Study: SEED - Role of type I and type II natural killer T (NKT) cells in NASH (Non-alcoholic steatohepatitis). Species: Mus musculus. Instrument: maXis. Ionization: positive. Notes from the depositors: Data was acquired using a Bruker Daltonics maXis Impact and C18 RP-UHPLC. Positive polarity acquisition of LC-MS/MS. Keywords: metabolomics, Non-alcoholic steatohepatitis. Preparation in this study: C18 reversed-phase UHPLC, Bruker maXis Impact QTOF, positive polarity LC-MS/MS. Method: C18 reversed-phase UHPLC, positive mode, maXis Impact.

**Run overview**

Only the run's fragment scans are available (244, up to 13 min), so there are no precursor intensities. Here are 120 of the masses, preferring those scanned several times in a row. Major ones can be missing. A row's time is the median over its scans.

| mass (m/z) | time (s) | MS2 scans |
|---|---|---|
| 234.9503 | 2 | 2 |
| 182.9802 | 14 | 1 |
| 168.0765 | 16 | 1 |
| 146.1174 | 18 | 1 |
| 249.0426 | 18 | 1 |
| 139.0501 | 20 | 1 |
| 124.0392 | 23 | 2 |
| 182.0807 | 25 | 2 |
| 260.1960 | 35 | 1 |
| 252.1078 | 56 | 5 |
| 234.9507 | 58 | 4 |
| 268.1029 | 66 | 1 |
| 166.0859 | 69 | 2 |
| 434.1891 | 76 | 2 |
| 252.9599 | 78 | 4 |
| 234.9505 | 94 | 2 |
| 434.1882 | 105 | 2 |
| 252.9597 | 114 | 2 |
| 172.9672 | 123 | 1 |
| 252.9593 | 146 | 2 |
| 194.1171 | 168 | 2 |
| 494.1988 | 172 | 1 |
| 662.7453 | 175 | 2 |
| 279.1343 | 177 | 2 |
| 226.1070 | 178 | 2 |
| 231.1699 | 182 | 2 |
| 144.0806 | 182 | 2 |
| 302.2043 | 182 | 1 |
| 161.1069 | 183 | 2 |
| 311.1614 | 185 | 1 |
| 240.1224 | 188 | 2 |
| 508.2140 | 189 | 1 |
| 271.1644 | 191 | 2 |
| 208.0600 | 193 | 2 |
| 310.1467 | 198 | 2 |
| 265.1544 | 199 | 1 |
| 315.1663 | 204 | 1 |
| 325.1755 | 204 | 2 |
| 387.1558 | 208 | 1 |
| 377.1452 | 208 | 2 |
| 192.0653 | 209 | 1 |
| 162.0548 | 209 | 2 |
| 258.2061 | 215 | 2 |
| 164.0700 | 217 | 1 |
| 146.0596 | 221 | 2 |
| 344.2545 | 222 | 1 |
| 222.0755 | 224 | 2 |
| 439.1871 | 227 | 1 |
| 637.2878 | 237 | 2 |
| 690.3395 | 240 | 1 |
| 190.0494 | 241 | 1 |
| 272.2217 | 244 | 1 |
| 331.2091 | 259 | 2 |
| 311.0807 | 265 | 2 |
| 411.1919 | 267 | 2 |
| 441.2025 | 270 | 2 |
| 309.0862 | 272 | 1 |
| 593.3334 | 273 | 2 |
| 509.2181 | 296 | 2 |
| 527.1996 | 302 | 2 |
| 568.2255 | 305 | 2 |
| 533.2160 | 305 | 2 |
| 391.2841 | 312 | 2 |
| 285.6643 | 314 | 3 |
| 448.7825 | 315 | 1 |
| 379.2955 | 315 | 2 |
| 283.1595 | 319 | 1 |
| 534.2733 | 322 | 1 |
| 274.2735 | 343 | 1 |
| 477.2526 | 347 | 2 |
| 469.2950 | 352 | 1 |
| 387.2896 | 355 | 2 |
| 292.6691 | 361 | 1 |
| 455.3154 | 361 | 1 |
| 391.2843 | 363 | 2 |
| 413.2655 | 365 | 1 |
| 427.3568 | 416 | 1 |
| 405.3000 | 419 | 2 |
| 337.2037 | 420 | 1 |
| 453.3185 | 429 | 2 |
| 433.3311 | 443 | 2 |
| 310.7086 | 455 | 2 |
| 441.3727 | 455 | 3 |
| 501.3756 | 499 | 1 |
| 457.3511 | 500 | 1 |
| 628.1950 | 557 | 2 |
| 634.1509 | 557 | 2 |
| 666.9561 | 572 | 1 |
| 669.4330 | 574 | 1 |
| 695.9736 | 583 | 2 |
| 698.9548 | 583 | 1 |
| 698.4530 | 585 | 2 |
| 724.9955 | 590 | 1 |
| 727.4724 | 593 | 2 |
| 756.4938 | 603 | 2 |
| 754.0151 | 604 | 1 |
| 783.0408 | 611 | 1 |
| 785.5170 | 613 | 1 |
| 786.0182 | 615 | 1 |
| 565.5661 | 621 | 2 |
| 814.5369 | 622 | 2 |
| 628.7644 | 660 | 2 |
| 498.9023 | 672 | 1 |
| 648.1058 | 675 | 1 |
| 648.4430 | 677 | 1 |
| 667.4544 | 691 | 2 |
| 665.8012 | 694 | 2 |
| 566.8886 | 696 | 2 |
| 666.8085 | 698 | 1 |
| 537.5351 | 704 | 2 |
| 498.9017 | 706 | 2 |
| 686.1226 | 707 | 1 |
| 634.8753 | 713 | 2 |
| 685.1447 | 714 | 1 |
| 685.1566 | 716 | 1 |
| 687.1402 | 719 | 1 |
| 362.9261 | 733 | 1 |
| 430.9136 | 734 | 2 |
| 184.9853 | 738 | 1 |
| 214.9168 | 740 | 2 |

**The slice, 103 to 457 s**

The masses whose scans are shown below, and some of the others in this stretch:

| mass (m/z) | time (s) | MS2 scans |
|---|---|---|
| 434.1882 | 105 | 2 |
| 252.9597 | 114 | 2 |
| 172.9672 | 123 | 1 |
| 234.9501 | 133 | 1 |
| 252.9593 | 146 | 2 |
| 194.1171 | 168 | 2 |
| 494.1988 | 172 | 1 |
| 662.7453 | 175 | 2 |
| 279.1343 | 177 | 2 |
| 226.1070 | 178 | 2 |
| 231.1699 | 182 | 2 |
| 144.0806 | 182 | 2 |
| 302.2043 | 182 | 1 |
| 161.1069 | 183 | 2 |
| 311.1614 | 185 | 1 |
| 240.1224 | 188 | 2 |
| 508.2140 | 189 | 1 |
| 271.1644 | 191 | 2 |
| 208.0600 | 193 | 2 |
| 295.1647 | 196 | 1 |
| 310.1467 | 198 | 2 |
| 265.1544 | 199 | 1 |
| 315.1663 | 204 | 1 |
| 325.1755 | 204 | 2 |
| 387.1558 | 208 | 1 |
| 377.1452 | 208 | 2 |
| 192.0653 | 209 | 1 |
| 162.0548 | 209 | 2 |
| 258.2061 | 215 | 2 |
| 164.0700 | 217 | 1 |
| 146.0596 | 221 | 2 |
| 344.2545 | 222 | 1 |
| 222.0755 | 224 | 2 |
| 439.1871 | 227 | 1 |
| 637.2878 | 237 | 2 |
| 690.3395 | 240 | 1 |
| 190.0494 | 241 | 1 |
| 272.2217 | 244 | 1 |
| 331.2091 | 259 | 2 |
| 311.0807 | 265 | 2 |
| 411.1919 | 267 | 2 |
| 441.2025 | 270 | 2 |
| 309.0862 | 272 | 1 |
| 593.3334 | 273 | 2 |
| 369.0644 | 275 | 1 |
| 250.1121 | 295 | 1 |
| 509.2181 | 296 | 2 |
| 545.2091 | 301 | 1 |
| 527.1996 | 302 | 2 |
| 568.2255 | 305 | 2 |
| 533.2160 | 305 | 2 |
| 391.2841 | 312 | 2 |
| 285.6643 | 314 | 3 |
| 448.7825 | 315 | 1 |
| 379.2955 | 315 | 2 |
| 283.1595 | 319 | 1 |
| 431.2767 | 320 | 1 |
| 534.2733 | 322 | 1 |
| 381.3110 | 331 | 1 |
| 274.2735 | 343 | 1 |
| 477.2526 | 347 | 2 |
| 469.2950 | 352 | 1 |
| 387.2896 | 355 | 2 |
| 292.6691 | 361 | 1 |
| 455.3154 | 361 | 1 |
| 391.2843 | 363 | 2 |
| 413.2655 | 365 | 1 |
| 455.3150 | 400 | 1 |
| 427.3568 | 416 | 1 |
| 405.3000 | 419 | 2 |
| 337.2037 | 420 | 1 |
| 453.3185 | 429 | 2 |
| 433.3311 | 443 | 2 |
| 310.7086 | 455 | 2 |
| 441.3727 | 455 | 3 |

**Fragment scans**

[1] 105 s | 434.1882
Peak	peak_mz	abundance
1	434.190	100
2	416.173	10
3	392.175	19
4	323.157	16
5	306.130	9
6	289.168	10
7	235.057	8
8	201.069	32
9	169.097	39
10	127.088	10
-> C17H32N5O4S2+; most likely C17H31N5O4S2 as [M+H]+. No structure assigned. Confidence 0.83.
Annotated peaks:
169.097 C8H13N2O2+
289.168 C12H25N4O2S+ loss of C5H7NO2S
306.130 C12H24N3O2S2+ loss of C5H8N2O2
323.157 C12H27N4O2S2+ loss of C5H5NO2
434.190 C17H32N5O4S2+ precursor

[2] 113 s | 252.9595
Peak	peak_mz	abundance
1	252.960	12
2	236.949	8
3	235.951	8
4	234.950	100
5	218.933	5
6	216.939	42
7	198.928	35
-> Reads as inorganic or metal-containing ion. Confidence 0.80.

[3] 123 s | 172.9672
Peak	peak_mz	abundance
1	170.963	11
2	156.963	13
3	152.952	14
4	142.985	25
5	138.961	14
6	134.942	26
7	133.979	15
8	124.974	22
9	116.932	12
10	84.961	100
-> Reads as inorganic or metal-containing ion. Confidence 0.80.

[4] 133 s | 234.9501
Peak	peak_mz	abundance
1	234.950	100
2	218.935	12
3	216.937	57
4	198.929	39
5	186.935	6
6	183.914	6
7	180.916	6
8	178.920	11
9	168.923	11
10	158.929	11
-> Reads as inorganic or metal-containing ion. Confidence 0.80.

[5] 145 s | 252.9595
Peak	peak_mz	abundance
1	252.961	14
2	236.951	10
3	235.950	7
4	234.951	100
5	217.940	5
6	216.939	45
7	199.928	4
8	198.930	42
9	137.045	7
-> Reads as inorganic or metal-containing ion. Confidence 0.80.

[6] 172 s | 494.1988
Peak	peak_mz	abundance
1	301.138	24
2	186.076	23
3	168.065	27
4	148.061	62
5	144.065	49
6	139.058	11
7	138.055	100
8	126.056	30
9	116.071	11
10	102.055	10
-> Tentatively CC(=O)NC1C(O)OC(CO)C(O)C1OC(C)C(=O)NC(C)C(=O)NC(CCC(=O)O)C(=O)O or a related isomer (C19H31N3O12, [M+H]+). Confidence 0.58.
Annotated peaks:
102.055 C4H8NO2+
116.071 C5H10NO2+
126.056 C6H8NO2+
138.055 C7H8NO2+
144.065 C6H10NO3+
148.061 C5H10NO4+
168.065 C8H10NO3+
186.076 C8H12NO4+
301.138 C13H21N2O6+ loss of C6H11NO6

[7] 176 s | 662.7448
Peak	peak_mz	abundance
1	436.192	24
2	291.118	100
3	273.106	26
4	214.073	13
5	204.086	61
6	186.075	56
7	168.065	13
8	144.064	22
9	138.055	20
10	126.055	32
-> Fragments with one fitting formula: 138.055 C7H8NO2+, 126.055 C6H8NO2+.

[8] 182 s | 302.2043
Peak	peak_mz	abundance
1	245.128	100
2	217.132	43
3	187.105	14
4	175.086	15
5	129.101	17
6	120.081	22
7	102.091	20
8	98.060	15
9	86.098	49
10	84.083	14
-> Fragments with one fitting formula: 98.060 C5H8NO+.

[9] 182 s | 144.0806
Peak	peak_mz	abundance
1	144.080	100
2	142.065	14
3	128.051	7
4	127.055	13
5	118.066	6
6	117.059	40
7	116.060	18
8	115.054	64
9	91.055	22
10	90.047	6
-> The ion is C10H10N+. This scan alone may not settle the call.

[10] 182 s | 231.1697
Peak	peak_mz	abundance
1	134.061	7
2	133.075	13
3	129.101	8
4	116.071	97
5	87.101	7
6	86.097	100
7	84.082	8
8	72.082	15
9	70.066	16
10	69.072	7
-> C11H23N2O3+; most likely C11H22N2O3 as [M+H]+. No structure assigned. This scan alone may not settle the call. Confidence 0.92.
Annotated peaks:
86.097 C5H12N+ loss of C6H11NO3
116.071 C5H10NO2+ loss of C6H13NO
133.075 C8H9N2+

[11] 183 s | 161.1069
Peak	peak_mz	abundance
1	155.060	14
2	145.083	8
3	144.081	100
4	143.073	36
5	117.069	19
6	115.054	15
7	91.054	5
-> [M+H]+ of C10H12N2; best candidate, uncertain: Tryptamine, NCCc1c[nH]c2ccccc12. Confidence 0.67.
Annotated peaks:
91.054 C7H7+ loss of C3H6N2
115.054 C9H7+ loss of CH6N2
117.069 C9H9+ loss of CH4N2
143.073 C10H9N+•
144.081 C10H10N+ loss of NH3
Candidates for C10H12N2 [M+H]+, with the chance of each:
Tryptamine, NCCc1c[nH]c2ccccc12 (0.67)
something else (0.33)

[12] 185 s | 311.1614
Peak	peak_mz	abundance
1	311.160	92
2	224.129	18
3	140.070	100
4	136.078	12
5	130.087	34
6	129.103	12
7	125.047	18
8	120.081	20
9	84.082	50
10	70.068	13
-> Tentative composition C15H23N2O5+. This scan alone may not settle the call. Confidence 0.60.
Annotated peaks:
120.081 C8H10N+ loss of C7H13NO5
125.047 C6H7NO2+•
130.087 C6H12NO2+ loss of C9H11NO3
140.070 C7H10NO2+ loss of C8H13NO3
224.129 C12H18NO3+ loss of C3H5NO2
311.160 C15H23N2O5+ precursor

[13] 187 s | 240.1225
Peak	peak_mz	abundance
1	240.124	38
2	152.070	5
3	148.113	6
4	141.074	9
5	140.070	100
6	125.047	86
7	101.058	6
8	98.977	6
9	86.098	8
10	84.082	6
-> Ranked ion formulas (unconfirmed): C12H18NO4+ 0.61. Assuming C12H18NO4+: fragment formulas: 152.070 C8H10NO2+, 140.070 C7H10NO2+.

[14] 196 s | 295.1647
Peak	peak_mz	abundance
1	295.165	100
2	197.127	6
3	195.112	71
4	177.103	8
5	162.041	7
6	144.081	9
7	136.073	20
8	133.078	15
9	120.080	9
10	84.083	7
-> C15H23N2O4+; most likely C15H22N2O4 as [M+H]+. No structure assigned. This scan alone may not settle the call. Confidence 0.79.
Annotated peaks:
120.080 C8H10N+ loss of C7H13NO4
144.081 C10H10N+ loss of C5H13NO4
195.112 C10H15N2O2+ loss of C5H8O2
295.165 C15H23N2O4+ precursor
Candidates for C15H22N2O4 [M+H]+, with the chance of each:
H-Leu-Tyr-OH, CC(C)CC(N)C(=O)NC(Cc1ccc(O)cc1)C(=O)O (0.04)
CC(O)C(C)C(N)C(=O)NC(Cc1ccccc1)C(=O)O (0.03)
H-Tyr-Ile-OH, CCC(C)C(NC(=O)C(N)Cc1ccc(O)cc1)C(=O)O (0.03)
something else (0.90)

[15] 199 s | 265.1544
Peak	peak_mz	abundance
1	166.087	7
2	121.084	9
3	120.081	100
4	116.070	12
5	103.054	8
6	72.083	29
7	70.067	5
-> C14H21N2O3+; most likely C14H20N2O3 as [M+H]+. No structure assigned. This scan alone may not settle the call. Confidence 0.81.
Annotated peaks:
103.054 C8H7+ loss of C6H14N2O3
116.070 C5H10NO2+ loss of C9H11NO
120.081 C8H10N+ loss of C6H11NO3
166.087 C9H12NO2+ loss of C5H9NO
Candidates for C14H20N2O3 [M+H]+, with the chance of each:
Phenylalanylvaline, CC(C)C(NC(=O)C(N)Cc1ccccc1)C(=O)O (0.11)
something else (0.89)

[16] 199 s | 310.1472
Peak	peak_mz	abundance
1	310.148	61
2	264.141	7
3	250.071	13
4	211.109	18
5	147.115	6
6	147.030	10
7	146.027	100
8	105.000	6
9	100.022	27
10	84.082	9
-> Ranked ion formulas (unconfirmed): C16H24NO3S+ 0.38.

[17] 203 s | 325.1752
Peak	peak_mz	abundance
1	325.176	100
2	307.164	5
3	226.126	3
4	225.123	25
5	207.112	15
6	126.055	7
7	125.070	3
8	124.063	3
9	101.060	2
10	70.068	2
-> Tentative composition C16H25N2O5+. The call may need more than this one scan. Confidence 0.55.
Annotated peaks:
101.060 C5H9O2+
124.063 C6H8N2O+•
125.070 C6H9N2O+
126.055 C6H8NO2+ loss of C10H17NO3
207.112 C11H15N2O2+ loss of C5H10O3
225.123 C11H17N2O3+ loss of C5H8O2
307.164 C16H23N2O4+ loss of H2O
325.176 C16H25N2O5+ precursor

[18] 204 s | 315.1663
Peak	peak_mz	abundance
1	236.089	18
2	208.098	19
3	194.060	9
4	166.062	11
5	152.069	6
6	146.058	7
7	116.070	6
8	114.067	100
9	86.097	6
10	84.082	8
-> Ranked ion formulas (unconfirmed): C13H23N4O5+ 0.75. If right, neutral C13H22N4O5, [M+H]+. Assuming C13H23N4O5+: peaks explained: 208.098 C11H14NO3+, 114.067 C4H8N3O+.

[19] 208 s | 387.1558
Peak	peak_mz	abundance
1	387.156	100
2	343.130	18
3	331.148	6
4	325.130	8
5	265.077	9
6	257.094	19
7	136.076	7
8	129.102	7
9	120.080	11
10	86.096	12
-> Fragments with one fitting formula: 136.076 C8H10NO+, 120.080 C8H10N+, 86.096 C5H12N+.

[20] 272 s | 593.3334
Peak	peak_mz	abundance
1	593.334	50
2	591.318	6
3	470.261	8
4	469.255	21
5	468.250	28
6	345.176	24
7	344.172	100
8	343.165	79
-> C33H45N4O6+; most likely C33H44N4O6 as [M+H]+. No structure assigned. Confidence 0.73.
Annotated peaks:
343.165 C19H23N2O4+
344.172 C19H24N2O4+•
468.250 C26H34N3O5+ loss of C7H11NO
469.255 C26H35N3O5+•
593.334 C33H45N4O6+ precursor
Candidates for C33H44N4O6 [M+H]+, with the chance of each:
CCC1=C(C)C(Cc2[nH]c(C=C3N=C(CC4NC(=O)C(C)C4CC)C(C)=C3CCC(=O)O)c(CCC(=O)O)c2C)NC1=O (in silico) (0.16)
something else (0.84)

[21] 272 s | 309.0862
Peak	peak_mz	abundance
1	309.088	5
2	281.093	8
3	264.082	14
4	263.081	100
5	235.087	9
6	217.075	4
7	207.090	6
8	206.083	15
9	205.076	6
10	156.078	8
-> [M+H]+ of C17H12N2O4, probably Flazin, O=C(O)c1cc2c([nH]c3ccccc32)c(-c2ccc(CO)o2)n1. Confidence 0.80.
Annotated peaks:
205.076 C14H9N2+ loss of C3H4O4
206.083 C14H10N2+•
217.075 C15H9N2+ loss of C2H4O4
235.087 C15H11N2O+ loss of C2H2O3
263.081 C16H11N2O2+ loss of CH2O2
281.093 C16H13N2O3+ loss of CO
309.088 C17H13N2O4+ precursor
Candidates for C17H12N2O4 [M+H]+, with the chance of each:
Flazin, O=C(O)c1cc2c([nH]c3ccccc32)c(-c2ccc(CO)o2)n1 (0.80)
something else (0.20)

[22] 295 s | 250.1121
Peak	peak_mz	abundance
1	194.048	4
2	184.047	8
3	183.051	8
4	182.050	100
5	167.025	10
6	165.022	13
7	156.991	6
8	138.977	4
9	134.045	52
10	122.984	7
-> Neutral losses: C5H8 to 182.050.

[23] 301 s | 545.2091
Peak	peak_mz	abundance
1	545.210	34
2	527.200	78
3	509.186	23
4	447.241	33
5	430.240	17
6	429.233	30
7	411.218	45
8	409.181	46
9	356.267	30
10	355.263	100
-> Neutral losses: H2O to 527.200. Ranked ion formulas (unconfirmed): C23H37N4O7S2+ 0.11.

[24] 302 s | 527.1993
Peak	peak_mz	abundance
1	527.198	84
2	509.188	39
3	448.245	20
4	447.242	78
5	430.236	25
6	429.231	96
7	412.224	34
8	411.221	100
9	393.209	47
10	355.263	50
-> Neutral losses: H2O to 509.188, SO3 to 447.242.

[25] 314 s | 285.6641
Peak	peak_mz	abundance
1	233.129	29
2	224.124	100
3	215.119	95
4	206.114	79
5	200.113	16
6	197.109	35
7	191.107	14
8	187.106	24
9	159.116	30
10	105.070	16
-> Unknown.

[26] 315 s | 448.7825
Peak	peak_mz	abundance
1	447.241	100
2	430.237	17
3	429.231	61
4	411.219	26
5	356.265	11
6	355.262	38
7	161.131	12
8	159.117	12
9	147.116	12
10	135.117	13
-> Fragments with one fitting formula: 159.117 C12H15+, 147.116 C11H15+, 135.117 C10H15+.

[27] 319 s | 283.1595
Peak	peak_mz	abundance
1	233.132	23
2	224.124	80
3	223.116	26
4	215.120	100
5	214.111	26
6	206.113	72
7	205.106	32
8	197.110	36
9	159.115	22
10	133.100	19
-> Unassigned.

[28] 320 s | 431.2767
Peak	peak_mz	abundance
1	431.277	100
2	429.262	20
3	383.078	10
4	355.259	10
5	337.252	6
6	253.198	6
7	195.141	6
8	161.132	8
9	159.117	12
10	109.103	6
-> The ion is C24H40NaO5+.

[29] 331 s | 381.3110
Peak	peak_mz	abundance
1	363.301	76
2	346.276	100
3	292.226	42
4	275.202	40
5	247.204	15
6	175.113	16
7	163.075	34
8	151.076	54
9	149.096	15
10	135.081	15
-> Neutral losses: H2O to 363.301. Fragments with one fitting formula: 151.076 C9H11O2+.

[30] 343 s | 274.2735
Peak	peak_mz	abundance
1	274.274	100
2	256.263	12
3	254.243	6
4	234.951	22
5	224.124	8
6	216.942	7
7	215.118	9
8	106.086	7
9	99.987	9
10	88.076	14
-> The ion is C16H36NO2+.

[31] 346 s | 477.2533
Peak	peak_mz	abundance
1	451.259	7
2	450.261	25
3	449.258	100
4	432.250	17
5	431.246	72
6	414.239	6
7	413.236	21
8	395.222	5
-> Neutral losses: CO to 449.258, CH2O2 + H2O to 413.236.

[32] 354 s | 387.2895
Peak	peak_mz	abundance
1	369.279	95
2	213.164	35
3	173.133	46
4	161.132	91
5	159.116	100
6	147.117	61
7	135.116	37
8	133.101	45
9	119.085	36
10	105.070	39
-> [M+H-2H2O]+ of C25H42O5; probably COC(=O)CCC(C)C1CCC2C3C(O)C(O)C4CC(O)CCC4(C)C3CCC12C or a near isomer. Confidence 0.83.
Annotated peaks:
105.070 C8H9+
119.085 C9H11+
133.101 C10H13+
135.116 C10H15+
147.117 C11H15+
159.116 C12H15+
161.132 C12H17+
173.133 C13H17+
213.164 C16H21+ loss of C9H18O3
369.279 C25H37O2+ loss of H2O
Candidates, with the chance of each:
COC(=O)CCC(C)C1CCC2C3C(O)C(O)C4CC(O)CCC4(C)C3CCC12C as [M+H-2H2O]+ (0.23)
COC(=O)CCC(C)C1CCC2C3C(O)CC4(O)CC(O)CCC4(C)C3CCC12C as [M+H-2H2O]+ (0.08)
COC(=O)CCC(C)C1CCC2C3CC(=O)C4CC(O)CCC4(C)C3CCC12C as [M+H-H2O]+ (0.04)
something else (0.65)

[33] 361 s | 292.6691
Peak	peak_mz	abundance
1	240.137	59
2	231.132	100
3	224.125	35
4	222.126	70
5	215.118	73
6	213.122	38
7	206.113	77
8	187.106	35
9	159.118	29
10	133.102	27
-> No confident match or formula.

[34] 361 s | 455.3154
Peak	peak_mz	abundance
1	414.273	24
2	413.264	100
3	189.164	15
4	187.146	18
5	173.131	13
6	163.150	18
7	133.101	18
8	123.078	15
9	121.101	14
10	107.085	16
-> Tentative composition C29H43O4+. Much of the strong signal is not assigned to this ion.

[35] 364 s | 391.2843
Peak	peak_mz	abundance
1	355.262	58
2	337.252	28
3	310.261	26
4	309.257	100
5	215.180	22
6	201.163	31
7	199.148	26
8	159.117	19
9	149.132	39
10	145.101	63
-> [M+H]+, C24H38O4, CC(CCC(=O)O)C1CCC2C3CCC4CC(O)CCC4(C)C3CC(=O)C12C, 12-Ketolithocholic acid [level 2].
Annotated peaks:
145.101 C11H13+
149.132 C11H17+
159.117 C12H15+
199.148 C15H19+ loss of C9H20O4
201.163 C15H21+ loss of C9H18O4
215.180 C16H23+ loss of C8H16O4
309.257 C23H33+
337.252 C24H33O+ loss of 3 H2O
355.262 C24H35O2+ loss of 2 H2O

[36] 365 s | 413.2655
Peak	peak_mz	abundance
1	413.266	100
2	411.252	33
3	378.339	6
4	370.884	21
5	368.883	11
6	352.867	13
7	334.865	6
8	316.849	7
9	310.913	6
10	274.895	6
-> Comes out with scan 35, and together they fit one molecule, C24H38O4, as [M+H]+ there and [M+Na]+ here. The ion is then C24H38NaO4+.

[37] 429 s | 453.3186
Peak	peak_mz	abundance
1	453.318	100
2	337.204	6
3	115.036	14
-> Tentative composition C24H46NaO6+. This scan alone may not settle the call. Confidence 0.80.
Annotated peaks:
115.036 C3H8NaO3+
453.318 C24H46NaO6+ precursor
Candidates for C24H46O6 [M+Na]+, with the chance of each:
Sorbitan stearate, CCCCCCCCCCCCCCCCCC(=O)OCC(O)C1OCC(O)C1O (0.35)
something else (0.65)

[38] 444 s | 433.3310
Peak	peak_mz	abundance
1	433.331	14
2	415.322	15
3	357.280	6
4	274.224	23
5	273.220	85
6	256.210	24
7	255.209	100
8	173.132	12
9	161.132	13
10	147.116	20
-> The ion is C27H45O4+.

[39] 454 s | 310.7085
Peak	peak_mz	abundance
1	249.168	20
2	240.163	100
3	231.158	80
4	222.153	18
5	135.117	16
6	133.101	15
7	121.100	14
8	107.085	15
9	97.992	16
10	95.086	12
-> Fragments with one fitting formula: 107.085 C8H11+, 95.086 C7H11+.

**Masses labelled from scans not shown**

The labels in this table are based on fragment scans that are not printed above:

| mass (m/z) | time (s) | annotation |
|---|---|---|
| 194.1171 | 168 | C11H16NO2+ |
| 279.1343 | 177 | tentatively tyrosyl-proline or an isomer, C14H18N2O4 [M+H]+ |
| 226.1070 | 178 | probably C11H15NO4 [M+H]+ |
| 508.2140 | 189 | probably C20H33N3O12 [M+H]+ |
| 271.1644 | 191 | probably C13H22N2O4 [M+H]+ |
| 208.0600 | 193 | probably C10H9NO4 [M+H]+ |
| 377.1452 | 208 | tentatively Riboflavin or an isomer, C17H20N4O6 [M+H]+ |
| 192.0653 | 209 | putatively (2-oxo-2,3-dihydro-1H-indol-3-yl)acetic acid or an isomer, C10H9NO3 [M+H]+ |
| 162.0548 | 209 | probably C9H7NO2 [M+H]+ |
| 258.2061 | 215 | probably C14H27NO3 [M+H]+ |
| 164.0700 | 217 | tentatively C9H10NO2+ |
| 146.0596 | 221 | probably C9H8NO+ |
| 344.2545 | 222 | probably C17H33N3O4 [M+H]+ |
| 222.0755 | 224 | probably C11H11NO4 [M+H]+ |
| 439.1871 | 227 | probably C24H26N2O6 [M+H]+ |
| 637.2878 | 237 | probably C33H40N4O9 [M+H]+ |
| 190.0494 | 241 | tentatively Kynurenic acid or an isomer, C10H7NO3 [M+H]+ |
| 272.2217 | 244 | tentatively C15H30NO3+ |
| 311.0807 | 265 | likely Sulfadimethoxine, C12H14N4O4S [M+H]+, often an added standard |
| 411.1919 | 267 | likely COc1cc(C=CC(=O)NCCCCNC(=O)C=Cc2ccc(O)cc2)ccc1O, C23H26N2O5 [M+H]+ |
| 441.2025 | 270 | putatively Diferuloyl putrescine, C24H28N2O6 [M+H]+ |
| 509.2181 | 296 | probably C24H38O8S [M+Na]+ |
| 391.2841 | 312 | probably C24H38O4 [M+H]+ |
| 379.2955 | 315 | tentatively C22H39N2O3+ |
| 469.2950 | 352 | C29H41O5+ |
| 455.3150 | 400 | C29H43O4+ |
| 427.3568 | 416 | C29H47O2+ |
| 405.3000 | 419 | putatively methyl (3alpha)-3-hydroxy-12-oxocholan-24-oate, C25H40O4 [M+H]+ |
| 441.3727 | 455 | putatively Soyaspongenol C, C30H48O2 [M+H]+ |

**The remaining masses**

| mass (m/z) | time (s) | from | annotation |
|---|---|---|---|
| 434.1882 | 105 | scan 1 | probably C17H31N5O4S2 [M+H]+ |
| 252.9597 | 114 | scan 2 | probably an inorganic or metal-containing ion |
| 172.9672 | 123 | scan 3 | probably an inorganic or metal-containing ion |
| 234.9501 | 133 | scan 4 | probably an inorganic or metal-containing ion |
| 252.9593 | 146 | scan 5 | probably an inorganic or metal-containing ion |
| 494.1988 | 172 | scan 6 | tentatively CC(=O)NC1C(O)OC(CO)C(O)C1OC(C)C(=O)NC(C)C(=O)NC(CCC(=O)O)C(=O)O or an isomer, C19H31N3O12 [M+H]+ |
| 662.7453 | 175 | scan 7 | not assigned |
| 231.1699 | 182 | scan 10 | probably C11H22N2O3 [M+H]+ |
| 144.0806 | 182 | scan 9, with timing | probably [M+H-NH3]+ of the molecule that gives 161.1069 (tentatively Tryptamine) |
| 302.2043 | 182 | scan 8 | not assigned |
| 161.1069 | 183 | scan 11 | tentatively Tryptamine, C10H12N2 [M+H]+ |
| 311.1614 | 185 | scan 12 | tentatively C15H23N2O5+ |
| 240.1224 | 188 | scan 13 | not assigned |
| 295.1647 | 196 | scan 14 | probably C15H22N2O4 [M+H]+ |
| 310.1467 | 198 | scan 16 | not assigned |
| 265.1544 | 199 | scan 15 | probably C14H20N2O3 [M+H]+ |
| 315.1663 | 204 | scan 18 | not assigned |
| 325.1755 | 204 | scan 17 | tentatively C16H25N2O5+ |
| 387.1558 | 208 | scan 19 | not assigned |
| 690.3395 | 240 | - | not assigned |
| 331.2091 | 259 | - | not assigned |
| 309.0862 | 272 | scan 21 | likely Flazin, C17H12N2O4 [M+H]+ |
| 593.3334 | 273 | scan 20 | probably C33H44N4O6 [M+H]+ |
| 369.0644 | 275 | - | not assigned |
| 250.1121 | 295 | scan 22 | not assigned |
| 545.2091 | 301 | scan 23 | not assigned |
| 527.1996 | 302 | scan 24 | not assigned |
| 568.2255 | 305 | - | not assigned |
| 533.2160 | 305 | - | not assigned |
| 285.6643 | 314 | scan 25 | not assigned |
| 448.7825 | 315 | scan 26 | not assigned |
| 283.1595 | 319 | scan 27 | not assigned |
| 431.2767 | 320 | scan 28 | probably C24H40NaO5+ |
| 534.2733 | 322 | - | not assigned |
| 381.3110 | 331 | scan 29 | not assigned |
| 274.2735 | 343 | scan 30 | probably C16H36NO2+ |
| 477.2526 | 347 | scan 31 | not assigned |
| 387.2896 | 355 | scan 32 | likely COC(=O)CCC(C)C1CCC2C3C(O)C(O)C4CC(O)CCC4(C)C3CCC12C or an isomer, C25H42O5 [M+H-2H2O]+ |
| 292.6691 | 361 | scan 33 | not assigned |
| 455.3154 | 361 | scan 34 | tentatively C29H43O4+ (the spectrum may be mixed) |
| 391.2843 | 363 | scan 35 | putatively 12-Ketolithocholic acid, C24H38O4 [M+H]+ |
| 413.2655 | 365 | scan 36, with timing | probably [M+Na]+ of the molecule that gives 391.2843 (putatively 12-Ketolithocholic acid) |
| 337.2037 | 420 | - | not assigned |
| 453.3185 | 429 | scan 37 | tentatively C24H46NaO6+ |
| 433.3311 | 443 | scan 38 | probably C27H45O4+ |
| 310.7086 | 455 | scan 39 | not assigned |

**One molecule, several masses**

- At 183 s, 2 masses probably come from one molecule, tentatively Tryptamine (C10H12N2): 161.1069 [M+H]+ and 144.0806 [M+H-NH3]+.
- At 363 s, 2 masses probably come from one molecule, putatively 12-Ketolithocholic acid (C24H38O4): 391.2843 [M+H]+ and 413.2655 [M+Na]+.